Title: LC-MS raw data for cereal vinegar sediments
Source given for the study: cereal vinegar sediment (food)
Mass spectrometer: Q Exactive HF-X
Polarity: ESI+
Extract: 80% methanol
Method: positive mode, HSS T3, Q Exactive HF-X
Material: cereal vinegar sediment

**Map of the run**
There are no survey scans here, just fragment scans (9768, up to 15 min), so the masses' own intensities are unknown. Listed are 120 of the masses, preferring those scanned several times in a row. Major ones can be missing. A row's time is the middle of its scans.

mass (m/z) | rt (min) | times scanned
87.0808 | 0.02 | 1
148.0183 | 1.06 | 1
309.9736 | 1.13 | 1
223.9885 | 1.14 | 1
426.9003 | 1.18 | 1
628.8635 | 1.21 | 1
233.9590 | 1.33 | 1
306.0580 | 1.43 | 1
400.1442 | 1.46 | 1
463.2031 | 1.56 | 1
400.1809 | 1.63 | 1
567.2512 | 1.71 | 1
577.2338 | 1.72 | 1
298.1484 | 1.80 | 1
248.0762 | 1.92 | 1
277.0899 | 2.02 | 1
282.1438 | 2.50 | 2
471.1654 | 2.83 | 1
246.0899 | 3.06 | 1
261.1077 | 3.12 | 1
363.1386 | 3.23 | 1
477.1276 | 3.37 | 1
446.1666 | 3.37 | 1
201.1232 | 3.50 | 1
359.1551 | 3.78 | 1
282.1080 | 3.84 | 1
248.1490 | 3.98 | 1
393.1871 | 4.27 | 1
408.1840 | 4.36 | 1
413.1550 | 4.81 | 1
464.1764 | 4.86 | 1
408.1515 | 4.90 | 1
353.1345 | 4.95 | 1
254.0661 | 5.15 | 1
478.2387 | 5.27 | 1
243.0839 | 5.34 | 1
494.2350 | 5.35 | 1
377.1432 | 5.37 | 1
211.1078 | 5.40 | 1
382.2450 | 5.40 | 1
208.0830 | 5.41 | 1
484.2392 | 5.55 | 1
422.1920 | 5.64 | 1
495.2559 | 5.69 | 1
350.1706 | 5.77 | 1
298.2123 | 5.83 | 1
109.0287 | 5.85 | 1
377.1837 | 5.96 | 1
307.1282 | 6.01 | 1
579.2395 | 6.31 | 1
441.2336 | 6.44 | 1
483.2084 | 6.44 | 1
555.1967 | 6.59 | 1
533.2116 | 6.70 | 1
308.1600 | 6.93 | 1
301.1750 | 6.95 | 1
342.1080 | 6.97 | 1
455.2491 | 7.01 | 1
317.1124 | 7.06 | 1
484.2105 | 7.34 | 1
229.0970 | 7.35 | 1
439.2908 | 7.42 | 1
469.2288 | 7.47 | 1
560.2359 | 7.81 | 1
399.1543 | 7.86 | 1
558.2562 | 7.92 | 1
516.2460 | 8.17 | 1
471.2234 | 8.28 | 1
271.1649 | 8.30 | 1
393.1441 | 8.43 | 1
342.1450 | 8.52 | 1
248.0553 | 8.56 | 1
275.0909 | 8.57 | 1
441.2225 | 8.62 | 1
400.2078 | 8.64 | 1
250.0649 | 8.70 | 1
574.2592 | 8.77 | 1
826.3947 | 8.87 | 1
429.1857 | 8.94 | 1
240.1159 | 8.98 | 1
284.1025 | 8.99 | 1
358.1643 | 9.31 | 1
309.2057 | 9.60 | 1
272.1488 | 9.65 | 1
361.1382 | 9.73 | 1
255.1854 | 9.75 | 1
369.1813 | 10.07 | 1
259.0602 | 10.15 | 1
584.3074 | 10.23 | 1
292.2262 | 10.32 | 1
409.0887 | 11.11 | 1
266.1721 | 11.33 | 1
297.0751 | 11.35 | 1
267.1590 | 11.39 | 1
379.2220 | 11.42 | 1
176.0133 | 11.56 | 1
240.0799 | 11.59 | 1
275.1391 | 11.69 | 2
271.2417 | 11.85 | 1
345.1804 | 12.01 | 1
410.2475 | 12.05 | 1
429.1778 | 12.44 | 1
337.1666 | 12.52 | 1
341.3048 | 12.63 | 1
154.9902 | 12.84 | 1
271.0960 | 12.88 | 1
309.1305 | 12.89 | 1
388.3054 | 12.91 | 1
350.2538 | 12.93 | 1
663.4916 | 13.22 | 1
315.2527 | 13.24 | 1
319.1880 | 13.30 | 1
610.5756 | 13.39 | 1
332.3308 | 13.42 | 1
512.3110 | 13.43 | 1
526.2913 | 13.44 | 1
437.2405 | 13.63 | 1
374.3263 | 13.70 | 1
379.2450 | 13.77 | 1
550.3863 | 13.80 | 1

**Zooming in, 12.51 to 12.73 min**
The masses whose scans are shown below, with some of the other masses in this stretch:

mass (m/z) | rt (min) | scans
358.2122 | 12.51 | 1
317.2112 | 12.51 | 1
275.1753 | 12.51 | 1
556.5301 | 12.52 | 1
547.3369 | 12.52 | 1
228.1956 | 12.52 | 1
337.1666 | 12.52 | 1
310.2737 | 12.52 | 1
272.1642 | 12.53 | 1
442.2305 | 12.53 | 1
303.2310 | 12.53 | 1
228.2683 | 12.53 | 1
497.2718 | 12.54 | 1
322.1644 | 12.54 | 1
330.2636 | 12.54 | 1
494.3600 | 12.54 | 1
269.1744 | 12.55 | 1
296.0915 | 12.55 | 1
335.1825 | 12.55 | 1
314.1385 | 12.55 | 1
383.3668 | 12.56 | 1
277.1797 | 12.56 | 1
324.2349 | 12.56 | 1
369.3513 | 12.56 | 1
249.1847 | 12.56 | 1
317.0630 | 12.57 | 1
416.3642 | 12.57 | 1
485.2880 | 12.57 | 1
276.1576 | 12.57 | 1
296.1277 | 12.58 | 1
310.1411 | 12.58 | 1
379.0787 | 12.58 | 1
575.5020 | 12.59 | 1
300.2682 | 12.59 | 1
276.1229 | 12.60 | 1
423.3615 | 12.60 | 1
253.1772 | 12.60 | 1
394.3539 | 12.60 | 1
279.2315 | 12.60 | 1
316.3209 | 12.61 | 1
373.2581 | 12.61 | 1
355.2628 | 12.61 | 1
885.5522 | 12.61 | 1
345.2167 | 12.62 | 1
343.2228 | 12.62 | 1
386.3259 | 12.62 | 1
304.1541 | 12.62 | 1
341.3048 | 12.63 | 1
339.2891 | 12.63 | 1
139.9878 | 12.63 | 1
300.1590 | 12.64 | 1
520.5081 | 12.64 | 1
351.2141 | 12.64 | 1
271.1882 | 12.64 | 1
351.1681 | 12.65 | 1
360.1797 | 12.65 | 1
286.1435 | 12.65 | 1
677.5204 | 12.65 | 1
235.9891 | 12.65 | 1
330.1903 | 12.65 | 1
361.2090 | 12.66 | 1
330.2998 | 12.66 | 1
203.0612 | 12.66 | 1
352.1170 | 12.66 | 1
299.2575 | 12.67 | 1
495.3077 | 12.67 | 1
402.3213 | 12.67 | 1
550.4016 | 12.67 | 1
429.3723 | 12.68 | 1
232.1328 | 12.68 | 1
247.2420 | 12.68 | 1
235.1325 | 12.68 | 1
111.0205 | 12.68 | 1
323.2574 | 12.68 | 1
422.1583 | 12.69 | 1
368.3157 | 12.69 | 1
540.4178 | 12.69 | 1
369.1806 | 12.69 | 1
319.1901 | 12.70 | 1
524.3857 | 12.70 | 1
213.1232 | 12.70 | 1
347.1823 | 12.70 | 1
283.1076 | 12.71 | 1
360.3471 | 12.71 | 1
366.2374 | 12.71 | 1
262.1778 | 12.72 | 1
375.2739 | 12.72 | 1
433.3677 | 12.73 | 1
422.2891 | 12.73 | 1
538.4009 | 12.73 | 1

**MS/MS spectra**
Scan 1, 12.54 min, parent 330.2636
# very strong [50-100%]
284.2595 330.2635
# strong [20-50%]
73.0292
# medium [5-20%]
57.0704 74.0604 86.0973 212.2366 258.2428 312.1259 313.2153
Composition C18H36NO4+; not identified further. (p = 0.96).
Peak assignments:
- m/z 57.0704 C4H9+
- m/z 73.0292 C3H5O2+
- m/z 74.0604 C3H8NO+
- m/z 86.0973 C5H12N+
- m/z 284.2595 C17H34NO2+ (loss of CH2O2)
- m/z 330.2635 C18H36NO4+ precursor

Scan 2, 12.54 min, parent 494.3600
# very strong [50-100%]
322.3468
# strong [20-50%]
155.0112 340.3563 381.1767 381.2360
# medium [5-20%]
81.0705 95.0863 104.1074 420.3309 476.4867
Composition C25H53NO6P+; not identified further.

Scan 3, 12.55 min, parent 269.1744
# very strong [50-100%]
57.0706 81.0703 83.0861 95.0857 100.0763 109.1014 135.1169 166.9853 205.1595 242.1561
Composition C15H25O4+; not identified further. (p = 0.98).
Peak assignments:
- m/z 57.0706 C4H9+
- m/z 81.0703 C6H9+
- m/z 83.0861 C6H11+
- m/z 95.0857 C7H11+
- m/z 109.1014 C8H13+
- m/z 135.1169 C10H15+
- m/z 205.1595 C14H21O+ (loss of CH2O2 + H2O)

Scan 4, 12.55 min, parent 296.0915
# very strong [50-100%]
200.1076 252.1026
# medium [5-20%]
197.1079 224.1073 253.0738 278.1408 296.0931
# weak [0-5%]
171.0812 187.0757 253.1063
Formula only (level 4): C17H13NO4, [M+H]+.
Peak assignments:
- m/z 187.0757 C12H11O2+
- m/z 224.1073 C15H14NO+ (loss of C2O3)
- m/z 252.1026 C16H14NO2+ (loss of CO2)
- m/z 296.0931 C17H14NO4+ precursor

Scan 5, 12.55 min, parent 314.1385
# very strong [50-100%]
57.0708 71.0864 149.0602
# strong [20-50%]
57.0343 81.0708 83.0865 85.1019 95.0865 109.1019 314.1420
Composition C18H20NO4+; not identified further. (p = 0.99).
Peak assignments:
- m/z 57.0343 C3H5O+
- m/z 57.0708 C4H9+
- m/z 71.0864 C5H11+
- m/z 81.0708 C6H9+
- m/z 83.0865 C6H11+
- m/z 85.1019 C6H13+
- m/z 95.0865 C7H11+
- m/z 109.1019 C8H13+
- m/z 149.0602 C9H9O2+
- m/z 314.1420 C18H20NO4+ precursor

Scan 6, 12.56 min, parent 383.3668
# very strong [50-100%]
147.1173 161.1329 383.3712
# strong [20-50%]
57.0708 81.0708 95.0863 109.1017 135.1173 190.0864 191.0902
Tentative formulas, best first: C28H47+, score 0.82. If C28H47+: assigned product ions: 161.1329 C12H17+, 147.1173 C11H15+, 135.1173 C10H15+, 109.1017 C8H13+, 95.0863 C7H11+, 81.0708 C6H9+, 57.0708 C4H9+.

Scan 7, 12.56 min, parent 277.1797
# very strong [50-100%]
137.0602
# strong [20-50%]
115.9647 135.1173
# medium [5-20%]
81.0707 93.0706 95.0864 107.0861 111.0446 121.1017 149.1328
Composition C17H25O3+; not identified further. (p = 1.00).
Peak assignments:
- m/z 81.0707 C6H9+
- m/z 93.0706 C7H9+
- m/z 95.0864 C7H11+
- m/z 107.0861 C8H11+
- m/z 111.0446 C6H7O2+
- m/z 121.1017 C9H13+
- m/z 135.1173 C10H15+
- m/z 137.0602 C8H9O2+
- m/z 149.1328 C11H17+

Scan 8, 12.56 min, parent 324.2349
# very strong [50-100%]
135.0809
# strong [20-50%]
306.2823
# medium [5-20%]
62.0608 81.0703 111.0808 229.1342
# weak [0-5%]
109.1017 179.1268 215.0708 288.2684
Tentative formulas, best first: C19H34NOS+, score 0.21. Low-mass fragments fit 135.0809 C9H11O+, 111.0808 C7H11O+, 81.0703 C6H9+.

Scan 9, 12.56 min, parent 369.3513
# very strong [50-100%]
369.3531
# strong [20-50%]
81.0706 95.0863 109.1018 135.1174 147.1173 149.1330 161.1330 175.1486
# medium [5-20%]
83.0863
Composition C27H45+; not identified further. (p = 1.00). Likely class: Steroids and steroid derivatives.
Peak assignments:
- m/z 81.0706 C6H9+
- m/z 83.0863 C6H11+
- m/z 95.0863 C7H11+
- m/z 109.1018 C8H13+
- m/z 135.1174 C10H15+
- m/z 147.1173 C11H15+
- m/z 149.1330 C11H17+
- m/z 161.1330 C12H17+
- m/z 175.1486 C13H19+
- m/z 369.3531 C27H45+ precursor

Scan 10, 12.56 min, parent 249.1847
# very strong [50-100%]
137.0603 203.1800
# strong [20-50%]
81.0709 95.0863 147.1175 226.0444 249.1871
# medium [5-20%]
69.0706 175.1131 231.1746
Composition C16H25O2+; not identified further. (p = 0.99).
Peak assignments:
- m/z 69.0706 C5H9+
- m/z 81.0709 C6H9+
- m/z 95.0863 C7H11+
- m/z 137.0603 C8H9O2+
- m/z 147.1175 C11H15+
- m/z 175.1131 C12H15O+ (loss of C4H10O)
- m/z 203.1800 C15H23+ (loss of CH2O2)
- m/z 231.1746 C16H23O+ (loss of H2O)
- m/z 249.1871 C16H25O2+ precursor

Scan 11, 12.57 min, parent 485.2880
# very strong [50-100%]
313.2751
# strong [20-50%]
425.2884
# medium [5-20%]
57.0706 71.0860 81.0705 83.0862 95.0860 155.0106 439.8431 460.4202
Low-mass fragments fit 95.0860 C7H11+, 83.0862 C6H11+, 81.0705 C6H9+, 71.0860 C5H11+, 57.0706 C4H9+.

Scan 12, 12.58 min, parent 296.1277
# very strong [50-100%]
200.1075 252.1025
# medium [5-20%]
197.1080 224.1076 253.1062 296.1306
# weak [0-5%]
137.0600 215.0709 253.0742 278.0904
Composition C18H18NO3+; not identified further. This ion alone may not settle the call. (p = 0.94).
Peak assignments:
- m/z 200.1075 C13H14NO+ (loss of C5H4O2)
- m/z 224.1076 C15H14NO+ (loss of C3H4O2)
- m/z 252.1025 C16H14NO2+ (loss of C2H4O)
- m/z 296.1306 C18H18NO3+ precursor

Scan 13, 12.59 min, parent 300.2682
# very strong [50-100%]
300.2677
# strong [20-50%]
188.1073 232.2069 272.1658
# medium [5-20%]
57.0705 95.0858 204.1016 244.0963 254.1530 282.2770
Precursor loses C5H8 to 232.2069. Low-mass fragments fit 95.0858 C7H11+, 57.0705 C4H9+.

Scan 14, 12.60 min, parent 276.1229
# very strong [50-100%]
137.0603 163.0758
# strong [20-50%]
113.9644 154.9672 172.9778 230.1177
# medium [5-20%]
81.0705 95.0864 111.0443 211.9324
Composition C15H18NO4+; not identified further. (p = 0.99).
Peak assignments:
- m/z 81.0705 C6H9+
- m/z 95.0864 C7H11+
- m/z 111.0443 C6H7O2+
- m/z 137.0603 C8H9O2+
- m/z 163.0758 C10H11O2+
- m/z 230.1177 C14H16NO2+ (loss of CH2O2)

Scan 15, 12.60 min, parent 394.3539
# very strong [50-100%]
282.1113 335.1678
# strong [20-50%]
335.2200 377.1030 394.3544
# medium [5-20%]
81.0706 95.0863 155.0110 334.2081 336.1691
Low-mass fragments fit 95.0863 C7H11+, 81.0706 C6H9+.

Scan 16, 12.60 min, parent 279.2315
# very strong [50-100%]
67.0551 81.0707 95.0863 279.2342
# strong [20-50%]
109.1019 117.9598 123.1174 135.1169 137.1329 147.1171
Composition C18H31O2+; not identified further. (p = 1.00). Likely class: Fatty Acyls. Possibly formed in the source.
Peak assignments:
- m/z 67.0551 C5H7+
- m/z 81.0707 C6H9+
- m/z 95.0863 C7H11+
- m/z 109.1019 C8H13+
- m/z 123.1174 C9H15+
- m/z 135.1169 C10H15+
- m/z 137.1329 C10H17+
- m/z 147.1171 C11H15+
- m/z 279.2342 C18H31O2+ precursor

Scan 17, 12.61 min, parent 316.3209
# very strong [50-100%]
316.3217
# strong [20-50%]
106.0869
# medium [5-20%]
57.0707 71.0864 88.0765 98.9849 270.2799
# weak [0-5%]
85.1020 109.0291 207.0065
Composition C19H42NO2+; not identified further. (p = 0.94).
Peak assignments:
- m/z 57.0707 C4H9+
- m/z 71.0864 C5H11+
- m/z 85.1020 C6H13+
- m/z 270.2799 C17H36NO+ (loss of C2H6O)
- m/z 316.3217 C19H42NO2+ precursor

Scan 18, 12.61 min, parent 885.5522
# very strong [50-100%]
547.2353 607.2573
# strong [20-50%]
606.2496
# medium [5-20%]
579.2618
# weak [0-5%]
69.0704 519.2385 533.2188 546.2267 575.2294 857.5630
[M+H]+ of C55H72N4O6; a weak lead is Pheophytin-b, C=Cc1c(C)c2cc3nc(c4c5[nH]c(cc6nc(cc1[nH]2)C(C=O)=C6CC)c(C)c5C(=O)C4C(=O)OC)C(CCC(=O)OCC=C(C)CCCC(C)CCCC(C)CCCC(C)C)C3C or something close to it. (p = 0.67). Likely class: Tetrapyrroles and derivatives.
Peak assignments:
- m/z 547.2353 C33H31N4O4+
- m/z 579.2618 C34H35N4O5+
- m/z 606.2496 C35H34N4O6+•
- m/z 607.2573 C35H35N4O6+
- m/z 857.5630 C54H73N4O5+ (loss of CO)

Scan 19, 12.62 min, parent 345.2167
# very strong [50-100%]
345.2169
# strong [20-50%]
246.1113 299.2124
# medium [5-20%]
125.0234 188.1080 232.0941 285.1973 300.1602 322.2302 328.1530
Precursor loses C2H7N to 300.1602, CH2O2 to 299.2124, C2H4O2 to 285.1973. Low-mass fragments fit 125.0234 C6H5O3+.

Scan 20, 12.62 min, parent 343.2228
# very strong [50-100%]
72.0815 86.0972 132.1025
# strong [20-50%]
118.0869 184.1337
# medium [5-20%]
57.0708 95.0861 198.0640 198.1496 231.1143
Ion C17H31N2O5+, likely [M+H]+ of C17H30N2O5; structure open. (p = 0.98).
Peak assignments:
- m/z 57.0708 C4H9+
- m/z 72.0815 C4H10N+
- m/z 86.0972 C5H12N+
- m/z 95.0861 C7H11+
- m/z 118.0869 C5H12NO2+
- m/z 132.1025 C6H14NO2+
- m/z 184.1337 C10H18NO2+
- m/z 198.0640 C8H10N2O4+•
- m/z 198.1496 C11H20NO2+

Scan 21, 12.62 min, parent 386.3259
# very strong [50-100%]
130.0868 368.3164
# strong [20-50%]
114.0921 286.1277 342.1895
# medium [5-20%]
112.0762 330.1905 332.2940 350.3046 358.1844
Composition C22H44NO4+; not identified further. (p = 0.97).
Peak assignments:
- m/z 112.0762 C6H10NO+
- m/z 114.0921 C6H12NO+
- m/z 130.0868 C6H12NO2+
- m/z 368.3164 C22H42NO3+ (loss of H2O)

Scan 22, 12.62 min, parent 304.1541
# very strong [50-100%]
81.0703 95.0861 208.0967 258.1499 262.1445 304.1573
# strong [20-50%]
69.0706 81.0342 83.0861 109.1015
Composition C17H22NO4+; not identified further. (p = 0.98).
Peak assignments:
- m/z 69.0706 C5H9+
- m/z 81.0342 C5H5O+
- m/z 81.0703 C6H9+
- m/z 83.0861 C6H11+
- m/z 95.0861 C7H11+
- m/z 109.1015 C8H13+
- m/z 208.0967 C11H14NO3+ (loss of C6H8O)
- m/z 258.1499 C16H20NO2+ (loss of CH2O2)
- m/z 262.1445 C15H20NO3+ (loss of C2H2O)
- m/z 304.1573 C17H22NO4+ precursor

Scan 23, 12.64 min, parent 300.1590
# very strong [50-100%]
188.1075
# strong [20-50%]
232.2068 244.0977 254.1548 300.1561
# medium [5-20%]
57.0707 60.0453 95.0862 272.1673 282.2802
Composition C18H22NO3+; not identified further. (p = 0.99).
Peak assignments:
- m/z 57.0707 C4H9+
- m/z 60.0453 C2H6NO+
- m/z 95.0862 C7H11+
- m/z 188.1075 C12H14NO+
- m/z 244.0977 C14H14NO3+ (loss of C4H8)
- m/z 254.1548 C17H20NO+ (loss of CH2O2)

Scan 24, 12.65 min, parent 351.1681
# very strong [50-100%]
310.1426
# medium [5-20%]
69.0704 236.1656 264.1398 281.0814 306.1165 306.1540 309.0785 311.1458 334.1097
Low-mass fragments fit 69.0704 C5H9+.

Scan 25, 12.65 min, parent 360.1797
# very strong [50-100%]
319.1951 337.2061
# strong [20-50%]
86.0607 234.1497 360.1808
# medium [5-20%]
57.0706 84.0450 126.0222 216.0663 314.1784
Low-mass fragments fit 86.0607 C4H8NO+, 84.0450 C4H6NO+, 57.0706 C4H9+.

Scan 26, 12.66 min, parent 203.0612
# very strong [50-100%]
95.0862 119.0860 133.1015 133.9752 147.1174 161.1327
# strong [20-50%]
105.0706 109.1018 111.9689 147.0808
No annotation.

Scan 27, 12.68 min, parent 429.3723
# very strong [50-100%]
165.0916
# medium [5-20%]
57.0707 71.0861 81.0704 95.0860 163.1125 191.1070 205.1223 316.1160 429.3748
Composition C29H49O2+; not identified further. (p = 0.99). Likely class: Prenol lipids.
Peak assignments:
- m/z 57.0707 C4H9+
- m/z 71.0861 C5H11+
- m/z 81.0704 C6H9+
- m/z 95.0860 C7H11+
- m/z 163.1125 C11H15O+
- m/z 165.0916 C10H13O2+
- m/z 191.1070 C12H15O2+
- m/z 205.1223 C13H17O2+
- m/z 429.3748 C29H49O2+ precursor

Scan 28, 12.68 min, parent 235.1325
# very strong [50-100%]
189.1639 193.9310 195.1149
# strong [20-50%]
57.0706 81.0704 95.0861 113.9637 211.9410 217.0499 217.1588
Low-mass fragments fit 95.0861 C7H11+, 81.0704 C6H9+, 57.0706 C4H9+.

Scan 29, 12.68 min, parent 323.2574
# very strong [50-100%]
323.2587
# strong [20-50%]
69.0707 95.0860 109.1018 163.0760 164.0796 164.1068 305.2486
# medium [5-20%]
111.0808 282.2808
Best ion formula, uncertain: C20H35O3+. (p = 0.53).
Peak assignments:
- m/z 69.0707 C5H9+
- m/z 95.0860 C7H11+
- m/z 109.1018 C8H13+
- m/z 111.0808 C7H11O+
- m/z 163.0760 C10H11O2+
- m/z 305.2486 C20H33O2+ (loss of H2O)
- m/z 323.2587 C20H35O3+ precursor

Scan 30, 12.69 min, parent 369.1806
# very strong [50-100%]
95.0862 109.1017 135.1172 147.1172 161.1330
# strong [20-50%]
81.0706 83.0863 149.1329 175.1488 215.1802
Tentative formulas, best first: C21H25N2O4+, score 0.74. The first would be C21H24N2O4 as [M+H]+. If C21H25N2O4+: fragments: 175.1488 C13H19+, 161.1330 C12H17+, 149.1329 C11H17+, 147.1172 C11H15+, 135.1172 C10H15+, 109.1017 C8H13+, 95.0862 C7H11+, 83.0863 C6H11+, 81.0706 C6H9+.

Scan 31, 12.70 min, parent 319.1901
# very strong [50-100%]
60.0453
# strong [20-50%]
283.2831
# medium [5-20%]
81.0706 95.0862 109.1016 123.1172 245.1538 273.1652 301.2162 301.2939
Best ion formula, uncertain: C19H27O4+. The call may need more than this one scan.

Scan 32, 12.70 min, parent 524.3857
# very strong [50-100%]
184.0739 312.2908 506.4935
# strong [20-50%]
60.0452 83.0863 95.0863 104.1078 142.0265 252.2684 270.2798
Low-mass fragments fit 104.1078 C5H14NO+, 95.0863 C7H11+, 83.0863 C6H11+. Often a marker: 104.1078 (choline); isomers are possible.

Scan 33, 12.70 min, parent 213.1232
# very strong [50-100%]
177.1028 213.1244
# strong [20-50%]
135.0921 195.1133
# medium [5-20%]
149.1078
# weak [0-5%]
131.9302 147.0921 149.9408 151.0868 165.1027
Ion C10H17N2O3+, likely [M+H]+ of C10H16N2O3; structure open. (p = 0.98). Likely class: Diazines.
Possible structures for C10H16N2O3 [M+H]+ (probability):
- Cc1cnc(C)c(CC(O)C(O)CO)n1 (in silico), p=0.08
- 4-(5,6-dimethylpyrazin-2-yl)butane-1,2,3-triol, Cc1ncc(CC(O)C(O)CO)nc1C, p=0.07
- Cc1cnc(CC(O)C(O)CO)c(C)n1 (in silico), p=0.04
- other, p=0.81
Peak assignments:
- m/z 135.0921 C8H11N2+ (loss of C2H6O3)
- m/z 149.1078 C9H13N2+ (loss of CH2O2 + H2O)
- m/z 151.0868 C8H11N2O+ (loss of C2H6O2)
- m/z 165.1027 C9H13N2O+ (loss of CH4O2)
- m/z 177.1028 C10H13N2O+ (loss of 2 H2O)
- m/z 195.1133 C10H15N2O2+ (loss of H2O)
- m/z 213.1244 C10H17N2O3+ precursor

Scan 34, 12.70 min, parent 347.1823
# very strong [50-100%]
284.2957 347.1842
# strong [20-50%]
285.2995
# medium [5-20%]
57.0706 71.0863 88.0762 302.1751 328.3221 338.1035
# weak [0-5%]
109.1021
Low-mass fragments fit 88.0762 C4H10NO+, 71.0863 C5H11+, 57.0706 C4H9+.

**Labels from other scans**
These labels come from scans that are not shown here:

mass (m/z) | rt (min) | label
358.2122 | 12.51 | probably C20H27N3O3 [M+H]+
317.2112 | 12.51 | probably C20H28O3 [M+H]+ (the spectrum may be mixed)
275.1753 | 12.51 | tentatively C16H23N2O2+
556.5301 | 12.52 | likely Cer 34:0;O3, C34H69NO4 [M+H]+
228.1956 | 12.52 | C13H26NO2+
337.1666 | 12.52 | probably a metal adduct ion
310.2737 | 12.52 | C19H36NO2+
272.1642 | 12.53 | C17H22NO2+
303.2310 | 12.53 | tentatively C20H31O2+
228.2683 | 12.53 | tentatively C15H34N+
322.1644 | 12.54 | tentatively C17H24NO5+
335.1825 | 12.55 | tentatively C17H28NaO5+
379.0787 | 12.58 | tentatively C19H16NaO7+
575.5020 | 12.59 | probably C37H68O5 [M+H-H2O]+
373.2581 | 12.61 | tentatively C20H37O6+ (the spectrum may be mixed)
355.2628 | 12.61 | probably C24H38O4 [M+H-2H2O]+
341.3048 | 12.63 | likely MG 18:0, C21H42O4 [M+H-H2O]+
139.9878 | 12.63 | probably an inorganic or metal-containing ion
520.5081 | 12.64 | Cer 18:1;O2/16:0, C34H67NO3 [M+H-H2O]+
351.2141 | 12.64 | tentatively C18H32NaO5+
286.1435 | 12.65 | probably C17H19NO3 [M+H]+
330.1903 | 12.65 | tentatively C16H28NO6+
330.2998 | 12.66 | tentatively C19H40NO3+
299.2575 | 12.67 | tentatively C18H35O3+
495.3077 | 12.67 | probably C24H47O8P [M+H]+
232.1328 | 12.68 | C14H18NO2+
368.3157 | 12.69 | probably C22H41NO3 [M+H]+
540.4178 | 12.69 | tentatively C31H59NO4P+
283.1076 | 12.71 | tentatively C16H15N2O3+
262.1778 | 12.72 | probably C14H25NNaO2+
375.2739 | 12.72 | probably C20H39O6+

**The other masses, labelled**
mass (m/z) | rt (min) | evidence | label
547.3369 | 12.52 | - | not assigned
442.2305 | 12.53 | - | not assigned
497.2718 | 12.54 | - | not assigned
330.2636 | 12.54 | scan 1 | C18H36NO4+
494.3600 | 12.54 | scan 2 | probably C25H53NO6P+
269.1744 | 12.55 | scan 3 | C15H25O4+
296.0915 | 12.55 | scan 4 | probably C17H13NO4 [M+H]+
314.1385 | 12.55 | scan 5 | C18H20NO4+
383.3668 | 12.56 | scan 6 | not assigned
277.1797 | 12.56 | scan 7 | C17H25O3+
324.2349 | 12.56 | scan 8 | not assigned
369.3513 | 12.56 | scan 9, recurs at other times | C27H45+ (perhaps background, or a peak's tail)
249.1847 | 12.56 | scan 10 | C16H25O2+
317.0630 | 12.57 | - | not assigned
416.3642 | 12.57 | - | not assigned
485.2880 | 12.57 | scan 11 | not assigned
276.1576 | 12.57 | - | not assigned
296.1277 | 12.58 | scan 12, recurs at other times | probably C18H18NO3+ (perhaps background, or a peak's tail)
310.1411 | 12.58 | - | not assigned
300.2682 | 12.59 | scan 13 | not assigned
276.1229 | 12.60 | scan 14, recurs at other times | C15H18NO4+ (perhaps background, or a peak's tail)
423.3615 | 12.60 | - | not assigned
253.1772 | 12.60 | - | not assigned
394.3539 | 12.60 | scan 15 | not assigned
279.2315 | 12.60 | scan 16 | C18H31O2+
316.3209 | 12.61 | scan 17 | C19H42NO2+
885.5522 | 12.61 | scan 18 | tentatively Pheophytin-b or an isomer, C55H72N4O6 [M+H]+
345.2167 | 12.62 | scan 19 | not assigned
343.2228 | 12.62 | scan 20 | probably C17H30N2O5 [M+H]+
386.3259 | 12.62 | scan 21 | C22H44NO4+
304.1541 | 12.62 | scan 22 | C17H22NO4+
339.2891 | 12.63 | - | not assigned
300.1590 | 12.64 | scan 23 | C18H22NO3+
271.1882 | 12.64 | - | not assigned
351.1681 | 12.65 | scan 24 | not assigned
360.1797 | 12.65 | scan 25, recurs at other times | not assigned (perhaps background, or a peak's tail)
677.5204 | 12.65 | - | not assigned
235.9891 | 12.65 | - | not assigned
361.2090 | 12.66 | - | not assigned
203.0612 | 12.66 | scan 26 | not assigned
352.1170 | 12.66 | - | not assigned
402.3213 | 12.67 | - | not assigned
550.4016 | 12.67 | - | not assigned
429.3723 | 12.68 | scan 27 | C29H49O2+
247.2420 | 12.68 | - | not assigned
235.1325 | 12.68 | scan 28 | not assigned
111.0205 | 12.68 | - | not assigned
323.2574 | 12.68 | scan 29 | tentatively C20H35O3+
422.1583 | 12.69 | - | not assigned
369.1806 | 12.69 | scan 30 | not assigned
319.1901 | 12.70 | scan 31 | tentatively C19H27O4+
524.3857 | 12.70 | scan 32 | not assigned
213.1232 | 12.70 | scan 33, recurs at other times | probably C10H16N2O3 [M+H]+ (perhaps background, or a peak's tail)
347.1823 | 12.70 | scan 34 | not assigned
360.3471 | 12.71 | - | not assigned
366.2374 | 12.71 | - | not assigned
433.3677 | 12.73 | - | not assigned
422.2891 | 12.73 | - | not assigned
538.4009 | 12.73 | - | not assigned